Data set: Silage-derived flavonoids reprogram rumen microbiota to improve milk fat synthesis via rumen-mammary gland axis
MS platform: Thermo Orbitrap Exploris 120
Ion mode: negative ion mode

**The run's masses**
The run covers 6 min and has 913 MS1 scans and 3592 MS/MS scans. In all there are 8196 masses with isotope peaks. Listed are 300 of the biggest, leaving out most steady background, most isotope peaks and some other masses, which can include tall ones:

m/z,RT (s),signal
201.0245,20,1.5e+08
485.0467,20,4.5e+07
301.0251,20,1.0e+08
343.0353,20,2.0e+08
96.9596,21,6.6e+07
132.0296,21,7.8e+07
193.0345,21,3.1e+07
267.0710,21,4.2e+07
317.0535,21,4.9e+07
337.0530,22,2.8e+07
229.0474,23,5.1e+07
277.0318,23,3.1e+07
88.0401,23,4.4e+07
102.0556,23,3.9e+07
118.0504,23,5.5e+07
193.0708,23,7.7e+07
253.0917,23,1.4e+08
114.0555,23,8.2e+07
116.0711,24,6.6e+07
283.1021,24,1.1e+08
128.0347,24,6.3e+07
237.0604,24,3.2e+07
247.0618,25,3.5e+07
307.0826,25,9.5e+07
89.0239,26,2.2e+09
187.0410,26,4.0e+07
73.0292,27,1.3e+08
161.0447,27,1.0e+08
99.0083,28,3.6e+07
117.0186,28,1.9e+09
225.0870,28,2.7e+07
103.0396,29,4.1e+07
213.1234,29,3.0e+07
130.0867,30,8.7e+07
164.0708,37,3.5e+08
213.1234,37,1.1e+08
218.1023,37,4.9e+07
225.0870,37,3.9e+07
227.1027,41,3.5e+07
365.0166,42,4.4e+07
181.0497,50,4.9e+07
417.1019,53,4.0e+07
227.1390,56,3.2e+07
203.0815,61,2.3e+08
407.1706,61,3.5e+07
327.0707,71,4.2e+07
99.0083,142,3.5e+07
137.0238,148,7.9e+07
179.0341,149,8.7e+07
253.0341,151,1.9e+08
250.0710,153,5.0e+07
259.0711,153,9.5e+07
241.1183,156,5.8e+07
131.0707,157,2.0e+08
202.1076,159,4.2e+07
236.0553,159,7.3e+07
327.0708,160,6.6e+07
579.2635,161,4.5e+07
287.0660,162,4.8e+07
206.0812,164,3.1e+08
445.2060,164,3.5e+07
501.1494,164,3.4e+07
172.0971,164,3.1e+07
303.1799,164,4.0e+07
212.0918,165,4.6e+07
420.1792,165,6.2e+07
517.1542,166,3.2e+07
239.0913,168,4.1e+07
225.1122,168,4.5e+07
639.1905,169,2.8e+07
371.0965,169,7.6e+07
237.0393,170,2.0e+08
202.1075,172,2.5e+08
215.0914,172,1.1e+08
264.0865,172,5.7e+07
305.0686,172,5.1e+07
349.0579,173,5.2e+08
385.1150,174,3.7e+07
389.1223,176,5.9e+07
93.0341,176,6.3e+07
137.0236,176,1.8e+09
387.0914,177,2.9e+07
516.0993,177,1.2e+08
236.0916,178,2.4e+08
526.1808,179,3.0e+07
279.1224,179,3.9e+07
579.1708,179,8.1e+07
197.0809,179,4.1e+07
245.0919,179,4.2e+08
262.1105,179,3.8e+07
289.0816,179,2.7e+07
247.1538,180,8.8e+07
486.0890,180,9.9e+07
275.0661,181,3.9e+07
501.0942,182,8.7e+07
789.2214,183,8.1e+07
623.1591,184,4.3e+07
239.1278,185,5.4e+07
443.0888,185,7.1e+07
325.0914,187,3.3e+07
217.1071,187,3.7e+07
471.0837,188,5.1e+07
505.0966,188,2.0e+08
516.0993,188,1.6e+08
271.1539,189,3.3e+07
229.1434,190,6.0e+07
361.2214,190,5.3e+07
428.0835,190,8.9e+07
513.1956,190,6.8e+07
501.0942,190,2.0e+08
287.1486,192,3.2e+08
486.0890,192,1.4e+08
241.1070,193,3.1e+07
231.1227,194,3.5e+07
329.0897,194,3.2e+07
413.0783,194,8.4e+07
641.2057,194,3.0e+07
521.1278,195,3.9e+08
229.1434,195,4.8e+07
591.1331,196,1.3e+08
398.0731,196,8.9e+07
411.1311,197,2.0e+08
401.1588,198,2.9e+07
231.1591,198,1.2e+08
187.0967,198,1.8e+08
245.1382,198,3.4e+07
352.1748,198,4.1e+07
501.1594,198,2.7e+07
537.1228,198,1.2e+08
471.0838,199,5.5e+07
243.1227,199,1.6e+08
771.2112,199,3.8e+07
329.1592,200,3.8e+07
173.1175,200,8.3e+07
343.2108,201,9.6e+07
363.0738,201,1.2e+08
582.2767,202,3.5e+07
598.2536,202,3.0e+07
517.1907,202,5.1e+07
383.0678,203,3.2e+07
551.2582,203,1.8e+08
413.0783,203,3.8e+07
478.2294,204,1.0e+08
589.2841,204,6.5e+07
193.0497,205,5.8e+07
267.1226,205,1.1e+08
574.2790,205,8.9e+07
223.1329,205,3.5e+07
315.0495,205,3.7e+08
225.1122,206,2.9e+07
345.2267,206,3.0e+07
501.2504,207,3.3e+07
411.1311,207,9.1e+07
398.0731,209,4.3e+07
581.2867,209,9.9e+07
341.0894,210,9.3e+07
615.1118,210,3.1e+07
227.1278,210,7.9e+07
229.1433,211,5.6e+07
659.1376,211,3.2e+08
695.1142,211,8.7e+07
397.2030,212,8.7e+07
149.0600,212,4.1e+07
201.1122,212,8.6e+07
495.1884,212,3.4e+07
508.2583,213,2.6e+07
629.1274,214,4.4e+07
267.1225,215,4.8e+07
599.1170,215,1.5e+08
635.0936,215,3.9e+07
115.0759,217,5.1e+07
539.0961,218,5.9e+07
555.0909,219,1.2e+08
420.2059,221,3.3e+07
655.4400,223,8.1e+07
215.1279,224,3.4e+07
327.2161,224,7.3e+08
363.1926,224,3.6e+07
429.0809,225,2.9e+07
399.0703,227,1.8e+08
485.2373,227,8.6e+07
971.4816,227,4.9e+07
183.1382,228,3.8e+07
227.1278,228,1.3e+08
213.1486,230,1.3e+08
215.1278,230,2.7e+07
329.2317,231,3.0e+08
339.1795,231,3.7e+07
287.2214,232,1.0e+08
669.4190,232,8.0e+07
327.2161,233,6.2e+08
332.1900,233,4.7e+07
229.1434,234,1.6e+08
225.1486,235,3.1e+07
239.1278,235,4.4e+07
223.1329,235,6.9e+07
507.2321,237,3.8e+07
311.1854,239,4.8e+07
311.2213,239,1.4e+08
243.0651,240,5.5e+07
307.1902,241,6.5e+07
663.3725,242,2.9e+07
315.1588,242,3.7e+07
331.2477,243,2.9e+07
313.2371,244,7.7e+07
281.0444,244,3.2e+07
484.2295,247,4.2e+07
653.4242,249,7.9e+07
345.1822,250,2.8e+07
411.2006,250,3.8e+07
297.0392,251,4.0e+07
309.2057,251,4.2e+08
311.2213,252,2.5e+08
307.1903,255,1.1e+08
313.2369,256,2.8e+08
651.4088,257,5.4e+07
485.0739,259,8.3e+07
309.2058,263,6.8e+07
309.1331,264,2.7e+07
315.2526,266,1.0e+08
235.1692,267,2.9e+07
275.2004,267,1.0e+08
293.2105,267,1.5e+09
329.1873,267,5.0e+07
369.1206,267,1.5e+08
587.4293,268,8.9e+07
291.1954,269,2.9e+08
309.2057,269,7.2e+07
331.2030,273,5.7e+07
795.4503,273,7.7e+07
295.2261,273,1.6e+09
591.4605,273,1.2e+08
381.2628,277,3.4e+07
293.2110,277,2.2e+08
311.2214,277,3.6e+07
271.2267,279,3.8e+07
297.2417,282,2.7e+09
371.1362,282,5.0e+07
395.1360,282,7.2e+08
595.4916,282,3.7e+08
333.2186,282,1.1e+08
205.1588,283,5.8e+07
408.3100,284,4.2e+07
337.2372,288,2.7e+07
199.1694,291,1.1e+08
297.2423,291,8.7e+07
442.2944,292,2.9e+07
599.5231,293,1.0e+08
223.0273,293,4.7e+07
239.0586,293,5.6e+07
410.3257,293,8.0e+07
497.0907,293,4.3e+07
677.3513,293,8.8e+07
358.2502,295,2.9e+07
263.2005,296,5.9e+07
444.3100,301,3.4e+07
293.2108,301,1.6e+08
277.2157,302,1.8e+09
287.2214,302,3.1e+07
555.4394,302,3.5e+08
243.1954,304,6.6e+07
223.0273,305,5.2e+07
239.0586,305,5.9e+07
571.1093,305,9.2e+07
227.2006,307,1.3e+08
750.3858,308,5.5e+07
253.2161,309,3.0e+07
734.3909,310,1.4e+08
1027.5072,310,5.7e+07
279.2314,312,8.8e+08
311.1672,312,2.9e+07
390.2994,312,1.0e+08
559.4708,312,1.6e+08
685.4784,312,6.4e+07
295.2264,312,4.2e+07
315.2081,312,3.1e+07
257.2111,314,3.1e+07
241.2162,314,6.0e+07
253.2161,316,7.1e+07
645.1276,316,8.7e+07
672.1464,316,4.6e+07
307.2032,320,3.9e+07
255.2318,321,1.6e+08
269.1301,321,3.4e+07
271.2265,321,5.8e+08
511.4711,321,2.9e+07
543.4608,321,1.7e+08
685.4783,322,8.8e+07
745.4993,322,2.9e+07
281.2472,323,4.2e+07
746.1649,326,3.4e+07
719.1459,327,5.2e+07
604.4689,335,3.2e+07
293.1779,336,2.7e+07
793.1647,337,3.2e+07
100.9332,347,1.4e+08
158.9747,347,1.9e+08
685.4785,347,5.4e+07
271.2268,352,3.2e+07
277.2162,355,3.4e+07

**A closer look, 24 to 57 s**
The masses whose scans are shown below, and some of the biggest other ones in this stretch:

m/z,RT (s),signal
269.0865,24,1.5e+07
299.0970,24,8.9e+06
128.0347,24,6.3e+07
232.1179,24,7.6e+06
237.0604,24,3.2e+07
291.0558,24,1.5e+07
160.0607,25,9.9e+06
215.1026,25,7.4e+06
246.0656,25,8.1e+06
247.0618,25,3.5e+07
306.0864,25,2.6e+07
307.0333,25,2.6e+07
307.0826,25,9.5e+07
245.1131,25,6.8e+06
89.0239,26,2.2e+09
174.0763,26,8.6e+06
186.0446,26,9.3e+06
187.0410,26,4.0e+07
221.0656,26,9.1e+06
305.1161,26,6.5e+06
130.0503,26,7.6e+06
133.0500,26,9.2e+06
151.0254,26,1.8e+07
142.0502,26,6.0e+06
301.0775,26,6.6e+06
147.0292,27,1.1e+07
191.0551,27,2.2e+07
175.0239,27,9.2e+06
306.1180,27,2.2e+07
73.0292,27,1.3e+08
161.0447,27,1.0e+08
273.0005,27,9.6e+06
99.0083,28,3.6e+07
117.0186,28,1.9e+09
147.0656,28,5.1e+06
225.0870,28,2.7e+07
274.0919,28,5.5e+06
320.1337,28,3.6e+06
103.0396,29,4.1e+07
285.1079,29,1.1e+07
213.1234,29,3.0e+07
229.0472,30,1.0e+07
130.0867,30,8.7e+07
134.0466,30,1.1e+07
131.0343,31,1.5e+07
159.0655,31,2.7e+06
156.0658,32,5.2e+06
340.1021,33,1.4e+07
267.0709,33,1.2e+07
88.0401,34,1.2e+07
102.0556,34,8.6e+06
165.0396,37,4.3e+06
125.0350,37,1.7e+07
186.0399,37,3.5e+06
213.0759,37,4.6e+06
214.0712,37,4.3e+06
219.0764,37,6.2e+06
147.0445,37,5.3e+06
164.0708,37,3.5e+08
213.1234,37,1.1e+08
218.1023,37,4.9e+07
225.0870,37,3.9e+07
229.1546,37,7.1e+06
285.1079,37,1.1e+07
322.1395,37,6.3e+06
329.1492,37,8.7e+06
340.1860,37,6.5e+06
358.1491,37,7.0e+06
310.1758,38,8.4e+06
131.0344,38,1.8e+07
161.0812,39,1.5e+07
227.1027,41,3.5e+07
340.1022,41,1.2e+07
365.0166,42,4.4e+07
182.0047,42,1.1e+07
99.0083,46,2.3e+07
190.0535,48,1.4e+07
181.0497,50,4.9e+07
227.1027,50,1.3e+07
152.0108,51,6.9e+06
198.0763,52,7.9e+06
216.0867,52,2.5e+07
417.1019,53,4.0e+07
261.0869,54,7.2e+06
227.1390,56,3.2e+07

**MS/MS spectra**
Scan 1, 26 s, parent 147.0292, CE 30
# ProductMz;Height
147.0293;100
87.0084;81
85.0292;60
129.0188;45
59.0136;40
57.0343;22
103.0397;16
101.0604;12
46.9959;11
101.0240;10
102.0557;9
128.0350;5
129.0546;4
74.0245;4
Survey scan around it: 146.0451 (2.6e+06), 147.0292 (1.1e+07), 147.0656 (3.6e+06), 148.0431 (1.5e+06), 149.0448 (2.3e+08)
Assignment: [M-H]-, C5H8O5, CC(O)(CC(=O)O)C(=O)O, Citramalic acid [level 2]. Belongs to Fatty Acyls.
Peak assignments:
57.0343 C3H5O-
59.0136 C2H3O2- acetate or sugar cross-ring ion
85.0292 C4H5O2-
87.0084 C3H3O3-
101.0240 C4H5O3-
103.0397 C4H7O3-
129.0188 C5H5O4-
147.0293 C5H7O5- (precursor)

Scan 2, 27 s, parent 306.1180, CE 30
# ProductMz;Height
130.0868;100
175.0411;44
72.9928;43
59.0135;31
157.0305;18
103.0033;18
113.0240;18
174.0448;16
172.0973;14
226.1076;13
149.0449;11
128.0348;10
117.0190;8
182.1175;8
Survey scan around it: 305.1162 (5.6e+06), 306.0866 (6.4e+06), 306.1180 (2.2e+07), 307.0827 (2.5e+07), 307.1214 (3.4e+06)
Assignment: Likely formula C12H21NO8 ([M-H]-, ion C12H20NO8-).
Peak assignments:
59.0135 C2H3O2-
72.9928 C2HO3-
103.0033 C3H3O4-
113.0240 C5H5O3-
117.0190 C4H5O4-
128.0348 C5H6NO3-
130.0868 C6H12NO2-
149.0449 C5H9O5-
172.0973 C8H14NO3-
182.1175 C10H16NO2-
226.1076 C11H16NO4-

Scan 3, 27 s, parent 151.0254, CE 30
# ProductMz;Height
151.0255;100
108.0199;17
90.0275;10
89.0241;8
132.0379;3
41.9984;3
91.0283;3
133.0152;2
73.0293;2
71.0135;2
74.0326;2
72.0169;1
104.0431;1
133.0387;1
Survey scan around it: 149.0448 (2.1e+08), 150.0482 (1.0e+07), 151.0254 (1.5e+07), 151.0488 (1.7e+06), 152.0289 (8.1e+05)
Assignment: Likely formula C5H4N4O2 ([M-H]-, ion C5H3N4O2-).

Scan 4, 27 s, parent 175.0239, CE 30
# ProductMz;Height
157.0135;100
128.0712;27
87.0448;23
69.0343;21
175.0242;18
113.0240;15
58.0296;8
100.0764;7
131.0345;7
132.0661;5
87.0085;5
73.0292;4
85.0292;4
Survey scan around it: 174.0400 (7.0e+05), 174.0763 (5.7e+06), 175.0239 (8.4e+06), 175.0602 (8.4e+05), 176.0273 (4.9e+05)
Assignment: Ion formula C6H7O6-; adduct and structure open.
Peak assignments:
69.0343 C4H5O-
73.0292 C3H5O2-
85.0292 C4H5O2-
87.0085 C3H3O3-
87.0448 C4H7O2-
113.0240 C5H5O3-
131.0345 C5H7O4-
157.0135 C6H5O5-
175.0242 C6H7O6- (precursor)

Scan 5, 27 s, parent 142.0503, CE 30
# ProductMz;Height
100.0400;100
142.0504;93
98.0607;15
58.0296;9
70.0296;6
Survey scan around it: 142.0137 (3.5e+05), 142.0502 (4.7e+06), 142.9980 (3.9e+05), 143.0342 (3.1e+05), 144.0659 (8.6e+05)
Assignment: Ion formula C6H8NO3-; adduct and structure open. Class: Carboxylic acids and derivatives.
Peak assignments:
58.0296 C2H4NO-
70.0296 C3H4NO-
98.0607 C5H8NO-
100.0400 C4H6NO2-
142.0504 C6H8NO3- (precursor)

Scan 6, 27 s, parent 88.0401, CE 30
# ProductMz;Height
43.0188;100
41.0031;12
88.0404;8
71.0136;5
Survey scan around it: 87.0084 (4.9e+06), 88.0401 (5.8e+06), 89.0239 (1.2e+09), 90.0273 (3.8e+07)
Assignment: Ion formula C3H6NO2-; adduct and structure open. May be an in-source fragment.
Peak assignments:
41.0031 C2HO-
43.0188 C2H3O-
71.0136 C3H3O2-
88.0404 C3H6NO2- (precursor)

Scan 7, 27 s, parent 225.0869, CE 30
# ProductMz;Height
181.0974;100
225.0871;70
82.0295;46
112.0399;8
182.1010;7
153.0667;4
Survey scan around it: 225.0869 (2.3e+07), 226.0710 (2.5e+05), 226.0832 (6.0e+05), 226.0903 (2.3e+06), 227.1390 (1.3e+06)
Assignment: Ion formula C10H13N2O4-; adduct and structure open. Class: Carboxylic acids and derivatives.
Peak assignments:
82.0295 C4H4NO-
112.0399 C5H6NO2-
153.0667 C7H9N2O2-
181.0974 C9H13N2O2-
225.0871 C10H13N2O4- (precursor)

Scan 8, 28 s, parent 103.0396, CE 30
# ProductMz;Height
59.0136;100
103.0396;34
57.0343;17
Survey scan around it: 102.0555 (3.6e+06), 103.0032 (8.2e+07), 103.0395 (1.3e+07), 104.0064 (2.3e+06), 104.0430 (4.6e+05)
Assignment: Ion formula C4H7O3-; adduct and structure open.
Peak assignments:
57.0343 C3H5O-
59.0136 C2H3O2-
103.0396 C4H7O3- (precursor)

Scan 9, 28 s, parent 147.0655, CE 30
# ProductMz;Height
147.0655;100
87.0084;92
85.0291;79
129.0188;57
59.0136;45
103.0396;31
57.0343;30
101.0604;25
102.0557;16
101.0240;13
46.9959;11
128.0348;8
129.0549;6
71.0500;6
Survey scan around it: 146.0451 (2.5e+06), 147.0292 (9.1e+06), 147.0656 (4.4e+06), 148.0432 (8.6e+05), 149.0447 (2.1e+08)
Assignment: Ion formula C6H11O4-; adduct and structure open.
Peak assignments:
57.0343 C3H5O-
59.0136 C2H3O2-
71.0500 C4H7O-
85.0291 C4H5O2-
87.0084 C3H3O3-
101.0240 C4H5O3-
101.0604 C5H9O2-
103.0396 C4H7O3-
129.0549 C6H9O3-
147.0655 C6H11O4- (precursor)

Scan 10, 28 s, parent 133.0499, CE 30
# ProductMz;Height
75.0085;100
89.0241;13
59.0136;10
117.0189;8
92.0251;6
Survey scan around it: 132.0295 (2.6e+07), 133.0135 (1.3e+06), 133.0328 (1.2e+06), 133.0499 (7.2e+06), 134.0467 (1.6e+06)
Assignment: Ion formula C5H9O4-; adduct and structure open.
Peak assignments:
59.0136 C2H3O2-
75.0085 C2H3O3-
89.0241 C3H5O3-
117.0189 C4H5O4-

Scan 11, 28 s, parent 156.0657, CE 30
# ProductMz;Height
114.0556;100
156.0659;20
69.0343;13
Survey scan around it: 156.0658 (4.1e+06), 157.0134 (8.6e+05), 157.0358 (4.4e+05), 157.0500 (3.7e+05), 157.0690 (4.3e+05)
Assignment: Likely N-acetylproline, CC(=O)N1CCCC1C(=O)O (C7H11NO3, [M-H]-). Class: Carboxylic acids and derivatives.
Structure candidates for C7H11NO3 [M-H]-, most likely first:
N-acetylproline, CC(=O)N1CCCC1C(=O)O (87%)
none of these (13%)
Peak assignments:
69.0343 C4H5O-
114.0556 C5H8NO2-
156.0659 C7H10NO3- (precursor)

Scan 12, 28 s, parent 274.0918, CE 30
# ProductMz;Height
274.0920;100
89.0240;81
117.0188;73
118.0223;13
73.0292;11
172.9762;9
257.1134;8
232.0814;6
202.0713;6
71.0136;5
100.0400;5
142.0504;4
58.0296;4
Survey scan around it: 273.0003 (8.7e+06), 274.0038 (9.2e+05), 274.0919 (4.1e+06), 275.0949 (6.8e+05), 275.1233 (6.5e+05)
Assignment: Likely formula C11H17NO7 ([M-H]-, ion C11H16NO7-).
Structure candidates for C11H17NO7 [M-H]-, most likely first:
CC(O)=NC1C2OCC(O2)C(O)C1OC(C)C(=O)O (26%)
C=CC(=O)N(C(C)=O)C1C(O)OC(CO)C(O)C1O (4%)
none of these (70%)
Peak assignments:
58.0296 C2H4NO-
71.0136 C3H3O2-
73.0292 C3H5O2-
89.0240 C3H5O3-
100.0400 C4H6NO2-
117.0188 C4H5O4-
142.0504 C6H8NO3-
202.0713 C8H12NO5-
232.0814 C9H14NO6-
274.0920 C11H16NO7- (precursor)

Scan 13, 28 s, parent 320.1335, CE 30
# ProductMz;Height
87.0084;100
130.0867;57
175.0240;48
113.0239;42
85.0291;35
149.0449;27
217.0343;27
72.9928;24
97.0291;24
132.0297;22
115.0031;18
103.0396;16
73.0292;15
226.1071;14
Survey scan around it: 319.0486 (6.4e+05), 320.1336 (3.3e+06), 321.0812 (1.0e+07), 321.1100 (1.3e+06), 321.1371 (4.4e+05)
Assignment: Likely formula C13H23NO8 ([M-H]-, ion C13H22NO8-).
Peak assignments:
72.9928 C2HO3-
73.0292 C3H5O2-
85.0291 C4H5O2-
87.0084 C3H3O3-
97.0291 C5H5O2-
103.0396 C4H7O3-
113.0239 C5H5O3-
115.0031 C4H3O4-
130.0867 C6H12NO2-
132.0297 C4H6NO4-
149.0449 C5H9O5-
175.0240 C6H7O6-
217.0343 C8H9O7-
226.1071 C11H16NO4-

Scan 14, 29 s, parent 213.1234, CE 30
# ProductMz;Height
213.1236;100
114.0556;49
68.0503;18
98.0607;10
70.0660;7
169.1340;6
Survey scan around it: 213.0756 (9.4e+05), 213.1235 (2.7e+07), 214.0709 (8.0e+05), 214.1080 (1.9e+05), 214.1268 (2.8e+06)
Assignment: Likely formula C10H18N2O3 ([M-H]-, ion C10H17N2O3-). Class: Carboxylic acids and derivatives.
Peak assignments:
68.0503 C4H6N-
70.0660 C4H8N-
98.0607 C5H8NO-
114.0556 C5H8NO2-
169.1340 C9H17N2O-
213.1236 C10H17N2O3- (precursor)

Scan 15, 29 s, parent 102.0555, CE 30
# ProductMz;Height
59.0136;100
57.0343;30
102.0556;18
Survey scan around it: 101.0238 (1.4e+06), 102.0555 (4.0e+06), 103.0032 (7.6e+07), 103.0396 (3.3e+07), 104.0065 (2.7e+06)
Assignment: Ion formula C4H8NO2-; adduct and structure open.
Peak assignments:
57.0343 C3H5O-
59.0136 C2H3O2-
102.0556 C4H8NO2- (precursor)

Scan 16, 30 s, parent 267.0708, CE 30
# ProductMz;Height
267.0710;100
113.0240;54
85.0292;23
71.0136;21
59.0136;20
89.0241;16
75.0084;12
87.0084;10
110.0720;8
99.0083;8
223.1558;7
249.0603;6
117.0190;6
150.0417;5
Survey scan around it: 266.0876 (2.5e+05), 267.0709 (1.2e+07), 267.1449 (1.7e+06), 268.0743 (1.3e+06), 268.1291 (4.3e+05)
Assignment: Ion formula C9H15O9-; adduct and structure open.
Peak assignments:
59.0136 C2H3O2-
71.0136 C3H3O2-
75.0084 C2H3O3-
85.0292 C4H5O2-
87.0084 C3H3O3-
89.0241 C3H5O3-
99.0083 C4H3O3-
113.0240 C5H5O3-
117.0190 C4H5O4-
249.0603 C9H13O8-
267.0710 C9H15O9- (precursor)

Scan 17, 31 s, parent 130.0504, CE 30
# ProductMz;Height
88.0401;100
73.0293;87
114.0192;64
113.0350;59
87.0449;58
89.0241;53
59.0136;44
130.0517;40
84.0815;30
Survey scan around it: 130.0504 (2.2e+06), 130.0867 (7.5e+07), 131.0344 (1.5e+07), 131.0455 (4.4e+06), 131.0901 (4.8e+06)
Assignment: Likely formula C5H9NO3 ([M-H]-, ion C5H8NO3-).
Structure candidates for C5H9NO3 [M-H]-, most likely first:
N-acetylalanine, CC(=O)NC(C)C(=O)O (22%)
N-Acetyl-beta-alanine, CC(=O)NCCC(=O)O (5%)
4-hydroxyproline, O=C(O)C1CC(O)CN1 (4%)
none of these (69%)
Peak assignments:
59.0136 C2H3O2-
73.0293 C3H5O2-
87.0449 C4H7O2-
88.0401 C3H6NO2-
89.0241 C3H5O3-
114.0192 C4H4NO3-
130.0517 C5H8NO3- (precursor)

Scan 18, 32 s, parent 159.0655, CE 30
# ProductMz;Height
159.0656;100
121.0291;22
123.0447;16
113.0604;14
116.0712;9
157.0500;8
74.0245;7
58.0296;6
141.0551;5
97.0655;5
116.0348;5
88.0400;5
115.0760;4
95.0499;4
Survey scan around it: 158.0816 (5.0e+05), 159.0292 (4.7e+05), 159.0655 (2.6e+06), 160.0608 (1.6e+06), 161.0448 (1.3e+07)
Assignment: Ion formula C7H11O4-; adduct and structure open.

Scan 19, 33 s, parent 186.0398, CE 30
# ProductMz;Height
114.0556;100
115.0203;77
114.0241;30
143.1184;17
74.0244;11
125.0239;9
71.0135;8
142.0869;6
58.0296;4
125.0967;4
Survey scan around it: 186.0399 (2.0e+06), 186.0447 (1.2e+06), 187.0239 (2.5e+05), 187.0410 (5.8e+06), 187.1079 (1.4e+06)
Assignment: By mass alone: 125.0239 C6H5O3-, 114.0556 C5H8NO2-, 74.0244 C2H4NO2-, 71.0135 C3H3O2-.

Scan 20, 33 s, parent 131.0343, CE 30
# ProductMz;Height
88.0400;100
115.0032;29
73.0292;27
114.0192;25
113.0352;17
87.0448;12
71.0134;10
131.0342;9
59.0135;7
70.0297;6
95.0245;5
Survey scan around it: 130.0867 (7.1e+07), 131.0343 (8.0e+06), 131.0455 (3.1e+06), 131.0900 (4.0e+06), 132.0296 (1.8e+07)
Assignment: Ion formula C5H7O4-; adduct and structure open.

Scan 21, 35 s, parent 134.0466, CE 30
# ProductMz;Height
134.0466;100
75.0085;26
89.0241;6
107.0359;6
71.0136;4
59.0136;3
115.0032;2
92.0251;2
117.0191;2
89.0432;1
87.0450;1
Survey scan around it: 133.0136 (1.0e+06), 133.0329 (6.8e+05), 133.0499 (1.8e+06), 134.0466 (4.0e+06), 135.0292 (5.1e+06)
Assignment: Ion formula C5H4N5-; adduct and structure open.

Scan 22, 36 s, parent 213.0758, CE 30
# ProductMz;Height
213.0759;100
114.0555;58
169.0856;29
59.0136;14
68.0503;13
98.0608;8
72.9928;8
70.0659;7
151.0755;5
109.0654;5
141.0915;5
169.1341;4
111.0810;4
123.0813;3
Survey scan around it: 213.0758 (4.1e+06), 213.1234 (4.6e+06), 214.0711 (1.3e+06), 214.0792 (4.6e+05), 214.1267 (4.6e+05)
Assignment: Likely formula C10H14O5 ([M-H]-, ion C10H13O5-). The spectrum may be mixed.

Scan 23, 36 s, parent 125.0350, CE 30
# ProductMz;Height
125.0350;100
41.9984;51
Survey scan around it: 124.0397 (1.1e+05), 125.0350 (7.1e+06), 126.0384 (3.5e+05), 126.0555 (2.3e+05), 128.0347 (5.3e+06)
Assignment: Likely formula C5H6N2O2 ([M-H]-, ion C5H5N2O2-).
Structure candidates for C5H6N2O2 [M-H]-, most likely first:
Thymine, Cc1cnc(O)nc1O (30%)
6-methyl-1H-pyrimidine-2,4-dione, Cc1cc(=O)[nH]c(=O)[nH]1 (12%)
4-ethenyl-5-hydroxy-1,3-dihydroimidazol-2-one, C=Cc1[nH]c(=O)[nH]c1O (7%)
none of these (51%)
Peak assignments:
41.9984 CNO-
125.0350 C5H5N2O2- (precursor)

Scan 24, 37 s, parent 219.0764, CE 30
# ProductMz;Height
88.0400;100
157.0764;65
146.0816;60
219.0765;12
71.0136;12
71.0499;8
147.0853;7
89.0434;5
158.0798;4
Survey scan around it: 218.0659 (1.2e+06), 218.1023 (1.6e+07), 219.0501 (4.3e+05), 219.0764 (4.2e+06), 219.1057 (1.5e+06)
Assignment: By mass alone: 157.0764 C10H9N2-, 88.0400 C3H6NO2-, 71.0499 C4H7O-, 71.0136 C3H3O2-.

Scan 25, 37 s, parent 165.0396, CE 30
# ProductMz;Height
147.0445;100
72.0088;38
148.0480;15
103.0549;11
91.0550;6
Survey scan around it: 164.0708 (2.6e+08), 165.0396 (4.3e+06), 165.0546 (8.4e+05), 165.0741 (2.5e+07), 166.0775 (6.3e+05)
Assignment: Ion formula C5H9O6-; adduct and structure open. Another ion of the same compound would help confirm this. Some main peaks are unassigned, so the spectrum may be mixed. The spectrum may be mixed.

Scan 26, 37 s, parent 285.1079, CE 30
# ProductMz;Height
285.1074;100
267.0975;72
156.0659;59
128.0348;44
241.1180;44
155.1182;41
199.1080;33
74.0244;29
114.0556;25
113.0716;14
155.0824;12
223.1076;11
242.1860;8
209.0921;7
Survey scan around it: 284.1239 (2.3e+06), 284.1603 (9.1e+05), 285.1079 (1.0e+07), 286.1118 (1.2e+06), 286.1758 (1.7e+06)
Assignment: Likely formula C12H18N2O6 ([M-H]-, ion C12H17N2O6-). Class: Carboxylic acids and derivatives.
Structure candidates for C12H18N2O6 [M-H]-, most likely first:
CC(=O)N1CCCC1C(=O)NC(CCC(=O)O)C(=O)O (in silico) (19%)
none of these (81%)
Peak assignments:
74.0244 C2H4NO2-
113.0716 C5H9N2O-
114.0556 C5H8NO2-
128.0348 C5H6NO3-
155.0824 C7H11N2O2-
155.1182 C8H15N2O-
156.0659 C7H10NO3-
199.1080 C9H15N2O3-
209.0921 C10H13N2O3-
223.1076 C11H15N2O3-
241.1180 C11H17N2O4-
267.0975 C12H15N2O5-
285.1074 C12H17N2O6- (precursor)

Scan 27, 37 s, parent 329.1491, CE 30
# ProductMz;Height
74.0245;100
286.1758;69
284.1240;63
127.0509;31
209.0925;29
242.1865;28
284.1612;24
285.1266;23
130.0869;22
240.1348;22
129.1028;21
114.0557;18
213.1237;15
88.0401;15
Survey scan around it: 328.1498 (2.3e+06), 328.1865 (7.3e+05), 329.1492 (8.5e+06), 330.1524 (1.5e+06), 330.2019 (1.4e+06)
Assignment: [2M-H]- of C9H11NO2: Phenylalanine, NC(Cc1ccccc1)C(=O)O. Class: Carboxylic acids and derivatives. Another ion of the same compound would help confirm this.
Peak assignments:
74.0245 C2H4NO2- glycinate
88.0401 C3H6NO2-
114.0557 C5H8NO2-
127.0509 C5H7N2O2-
129.1028 C6H13N2O-
130.0869 C6H12NO2-
209.0925 C10H13N2O3-
213.1237 C10H17N2O3-

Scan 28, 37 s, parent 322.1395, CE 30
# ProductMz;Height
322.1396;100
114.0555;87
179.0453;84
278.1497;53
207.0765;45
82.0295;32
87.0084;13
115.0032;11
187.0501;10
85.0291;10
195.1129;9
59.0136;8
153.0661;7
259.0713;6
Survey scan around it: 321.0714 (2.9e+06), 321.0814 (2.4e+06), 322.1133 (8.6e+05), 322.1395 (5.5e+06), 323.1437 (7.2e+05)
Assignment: Ion formula C15H20N3O5-; adduct and structure open.
Peak assignments:
59.0136 C2H3O2-
82.0295 C4H4NO-
85.0291 C4H5O2-
87.0084 C3H3O3-
114.0555 C5H8NO2-
115.0032 C4H3O4-
153.0661 C7H9N2O2-
179.0453 C8H7N2O3-
187.0501 C10H7N2O2-
195.1129 C10H15N2O2-
207.0765 C10H11N2O3-
259.0713 C13H11N2O4-
278.1497 C14H20N3O3-
322.1396 C15H20N3O5- (precursor)

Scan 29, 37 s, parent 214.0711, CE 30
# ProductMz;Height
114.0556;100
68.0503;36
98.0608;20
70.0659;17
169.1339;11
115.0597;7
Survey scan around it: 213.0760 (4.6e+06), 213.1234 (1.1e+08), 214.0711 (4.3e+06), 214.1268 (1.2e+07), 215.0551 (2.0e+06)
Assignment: Ion formula C9H12NO5-; adduct and structure open. Class: Carboxylic acids and derivatives.
Peak assignments:
68.0503 C4H6N-
70.0659 C4H8N-
98.0608 C5H8NO-
114.0556 C5H8NO2-

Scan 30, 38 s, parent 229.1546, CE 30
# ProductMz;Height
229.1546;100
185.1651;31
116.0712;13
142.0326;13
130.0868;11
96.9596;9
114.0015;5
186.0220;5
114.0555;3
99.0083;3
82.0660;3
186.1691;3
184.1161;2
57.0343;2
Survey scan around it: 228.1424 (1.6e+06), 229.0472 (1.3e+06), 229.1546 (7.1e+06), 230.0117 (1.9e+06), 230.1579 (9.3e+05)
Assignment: Likely formula C11H22N2O3 ([M-H]-, ion C11H21N2O3-). Class: Carboxylic acids and derivatives.
Peak assignments:
57.0343 C3H5O-
82.0660 C5H8N-
99.0083 C4H3O3-
114.0555 C5H8NO2-
116.0712 C5H10NO2-
130.0868 C6H12NO2-
185.1651 C10H21N2O-
229.1546 C11H21N2O3- (precursor)

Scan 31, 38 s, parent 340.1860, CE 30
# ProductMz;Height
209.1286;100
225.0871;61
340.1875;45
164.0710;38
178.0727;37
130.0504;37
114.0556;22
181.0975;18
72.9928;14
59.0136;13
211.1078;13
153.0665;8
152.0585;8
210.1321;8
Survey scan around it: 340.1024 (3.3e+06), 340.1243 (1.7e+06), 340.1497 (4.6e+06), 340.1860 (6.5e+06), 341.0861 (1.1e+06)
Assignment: Ranked ion formulas (unconfirmed): C16H26N3O5-, score 0.75. The first would be C16H27N3O5 as [M-H]-. If C16H26N3O5-: fragment formulas: 225.0871 C10H13N2O4-, 211.1078 C10H15N2O3-, 209.1286 C11H17N2O2-, 181.0975 C9H13N2O2-, 164.0710 C9H10NO2-, 153.0665 C7H9N2O2-, 130.0504 C5H8NO3-, 114.0556 C5H8NO2-, 72.9928 C2HO3-, 59.0136 C2H3O2-. The spectrum may be mixed.

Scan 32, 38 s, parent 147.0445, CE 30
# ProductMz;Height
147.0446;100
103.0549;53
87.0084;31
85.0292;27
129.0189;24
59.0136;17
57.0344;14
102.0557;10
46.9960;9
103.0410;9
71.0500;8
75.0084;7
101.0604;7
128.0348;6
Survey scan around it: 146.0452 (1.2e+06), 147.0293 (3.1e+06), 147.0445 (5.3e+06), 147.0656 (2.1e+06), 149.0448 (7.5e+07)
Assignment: Ion formula C9H7O2-; adduct and structure open. The spectrum may be mixed.

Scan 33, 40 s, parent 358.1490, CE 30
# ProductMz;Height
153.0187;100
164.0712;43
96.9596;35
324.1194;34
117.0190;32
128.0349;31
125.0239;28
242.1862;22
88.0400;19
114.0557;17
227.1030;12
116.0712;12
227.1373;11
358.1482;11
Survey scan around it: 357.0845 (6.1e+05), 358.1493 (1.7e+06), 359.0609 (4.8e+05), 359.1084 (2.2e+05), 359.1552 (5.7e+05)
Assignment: By mass alone: 128.0349 C5H6NO3-, 125.0239 C6H5O3-, 117.0190 C4H5O4-, 116.0712 C5H10NO2-, 114.0557 C5H8NO2-, 88.0400 C3H6NO2-.

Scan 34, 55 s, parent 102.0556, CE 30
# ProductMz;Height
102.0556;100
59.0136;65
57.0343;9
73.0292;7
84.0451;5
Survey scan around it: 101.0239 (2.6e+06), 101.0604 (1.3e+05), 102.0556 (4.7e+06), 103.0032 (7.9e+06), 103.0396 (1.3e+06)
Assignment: Tentatively gamma-Aminobutyric acid, NCCCC(=O)O (C4H9NO2, [M-H]-).
Structure candidates for C4H9NO2 [M-H]-, most likely first:
gamma-Aminobutyric acid, NCCCC(=O)O (58%)
none of these (42%)
Peak assignments:
57.0343 C3H5O-
59.0136 C2H3O2-
73.0292 C3H5O2-
84.0451 C4H6NO-
102.0556 C4H8NO2- (precursor)

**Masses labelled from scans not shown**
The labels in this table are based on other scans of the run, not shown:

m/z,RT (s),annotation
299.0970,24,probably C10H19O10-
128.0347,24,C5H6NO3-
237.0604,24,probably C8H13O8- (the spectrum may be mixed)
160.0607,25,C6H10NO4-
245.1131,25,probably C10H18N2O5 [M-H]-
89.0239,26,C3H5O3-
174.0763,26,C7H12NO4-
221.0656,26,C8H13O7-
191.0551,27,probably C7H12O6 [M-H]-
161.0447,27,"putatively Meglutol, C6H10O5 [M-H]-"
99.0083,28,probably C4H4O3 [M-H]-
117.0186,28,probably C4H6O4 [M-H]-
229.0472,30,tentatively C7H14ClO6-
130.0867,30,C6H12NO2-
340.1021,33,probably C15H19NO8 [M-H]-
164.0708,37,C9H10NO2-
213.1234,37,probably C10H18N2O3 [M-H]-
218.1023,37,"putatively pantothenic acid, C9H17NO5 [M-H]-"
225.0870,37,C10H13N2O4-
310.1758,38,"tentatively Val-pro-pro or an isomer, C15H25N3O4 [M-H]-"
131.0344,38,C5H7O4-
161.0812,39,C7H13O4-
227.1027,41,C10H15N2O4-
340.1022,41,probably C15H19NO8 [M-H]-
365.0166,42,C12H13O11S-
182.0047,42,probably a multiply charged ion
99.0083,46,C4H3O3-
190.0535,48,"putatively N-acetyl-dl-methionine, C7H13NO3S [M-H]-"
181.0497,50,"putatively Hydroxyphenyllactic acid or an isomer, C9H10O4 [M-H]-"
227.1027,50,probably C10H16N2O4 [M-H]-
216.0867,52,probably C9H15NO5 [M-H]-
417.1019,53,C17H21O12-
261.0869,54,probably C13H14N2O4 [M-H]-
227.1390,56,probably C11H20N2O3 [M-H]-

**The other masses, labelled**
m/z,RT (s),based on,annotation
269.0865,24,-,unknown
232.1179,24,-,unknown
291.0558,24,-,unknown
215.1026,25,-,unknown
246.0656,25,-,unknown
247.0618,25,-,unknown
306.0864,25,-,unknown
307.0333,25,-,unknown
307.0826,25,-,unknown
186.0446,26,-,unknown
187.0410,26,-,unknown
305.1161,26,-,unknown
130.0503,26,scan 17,probably C5H9NO3 [M-H]-
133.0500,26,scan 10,C5H9O4-
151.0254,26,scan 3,probably C5H4N4O2 [M-H]-
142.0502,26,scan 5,C6H8NO3-
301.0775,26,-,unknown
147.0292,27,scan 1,"putatively Citramalic acid, C5H8O5 [M-H]-"
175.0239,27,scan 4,C6H7O6-
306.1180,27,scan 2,probably C12H21NO8 [M-H]-
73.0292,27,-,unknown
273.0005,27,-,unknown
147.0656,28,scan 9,C6H11O4-
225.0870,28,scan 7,C10H13N2O4-
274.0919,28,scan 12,probably C11H17NO7 [M-H]-
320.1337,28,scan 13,probably C13H23NO8 [M-H]-
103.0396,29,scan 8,C4H7O3-
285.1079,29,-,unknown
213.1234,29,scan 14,probably C10H18N2O3 [M-H]-
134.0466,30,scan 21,probably C5H4N5-
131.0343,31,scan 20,probably C5H7O4-
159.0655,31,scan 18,probably C7H11O4-
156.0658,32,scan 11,"likely N-acetylproline, C7H11NO3 [M-H]-"
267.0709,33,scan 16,C9H15O9-
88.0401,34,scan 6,C3H6NO2-
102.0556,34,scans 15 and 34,"tentatively gamma-Aminobutyric acid, C4H9NO2 [M-H]-"
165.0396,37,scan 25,probably C5H9O6- (the spectrum may be mixed)
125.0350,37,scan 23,probably C5H6N2O2 [M-H]-
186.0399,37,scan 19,unknown
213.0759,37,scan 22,probably C10H14O5 [M-H]- (the spectrum may be mixed)
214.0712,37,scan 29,C9H12NO5-
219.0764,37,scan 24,unknown
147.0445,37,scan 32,probably C9H7O2- (the spectrum may be mixed)
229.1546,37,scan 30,probably C11H22N2O3 [M-H]-
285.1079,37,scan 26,probably C12H18N2O6 [M-H]-
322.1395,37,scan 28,C15H20N3O5-
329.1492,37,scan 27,"likely Phenylalanine, C9H11NO2 [2M-H]-"
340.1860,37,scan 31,unknown
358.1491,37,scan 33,unknown
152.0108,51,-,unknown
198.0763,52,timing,probably [M-H-H2O]- of the molecule that gives 216.0867 (C9H15NO5)

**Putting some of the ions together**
- At 52 s, 2 masses probably come from one molecule, C9H15NO5: 216.0867 [M-H]- and 198.0763 [M-H-H2O]-.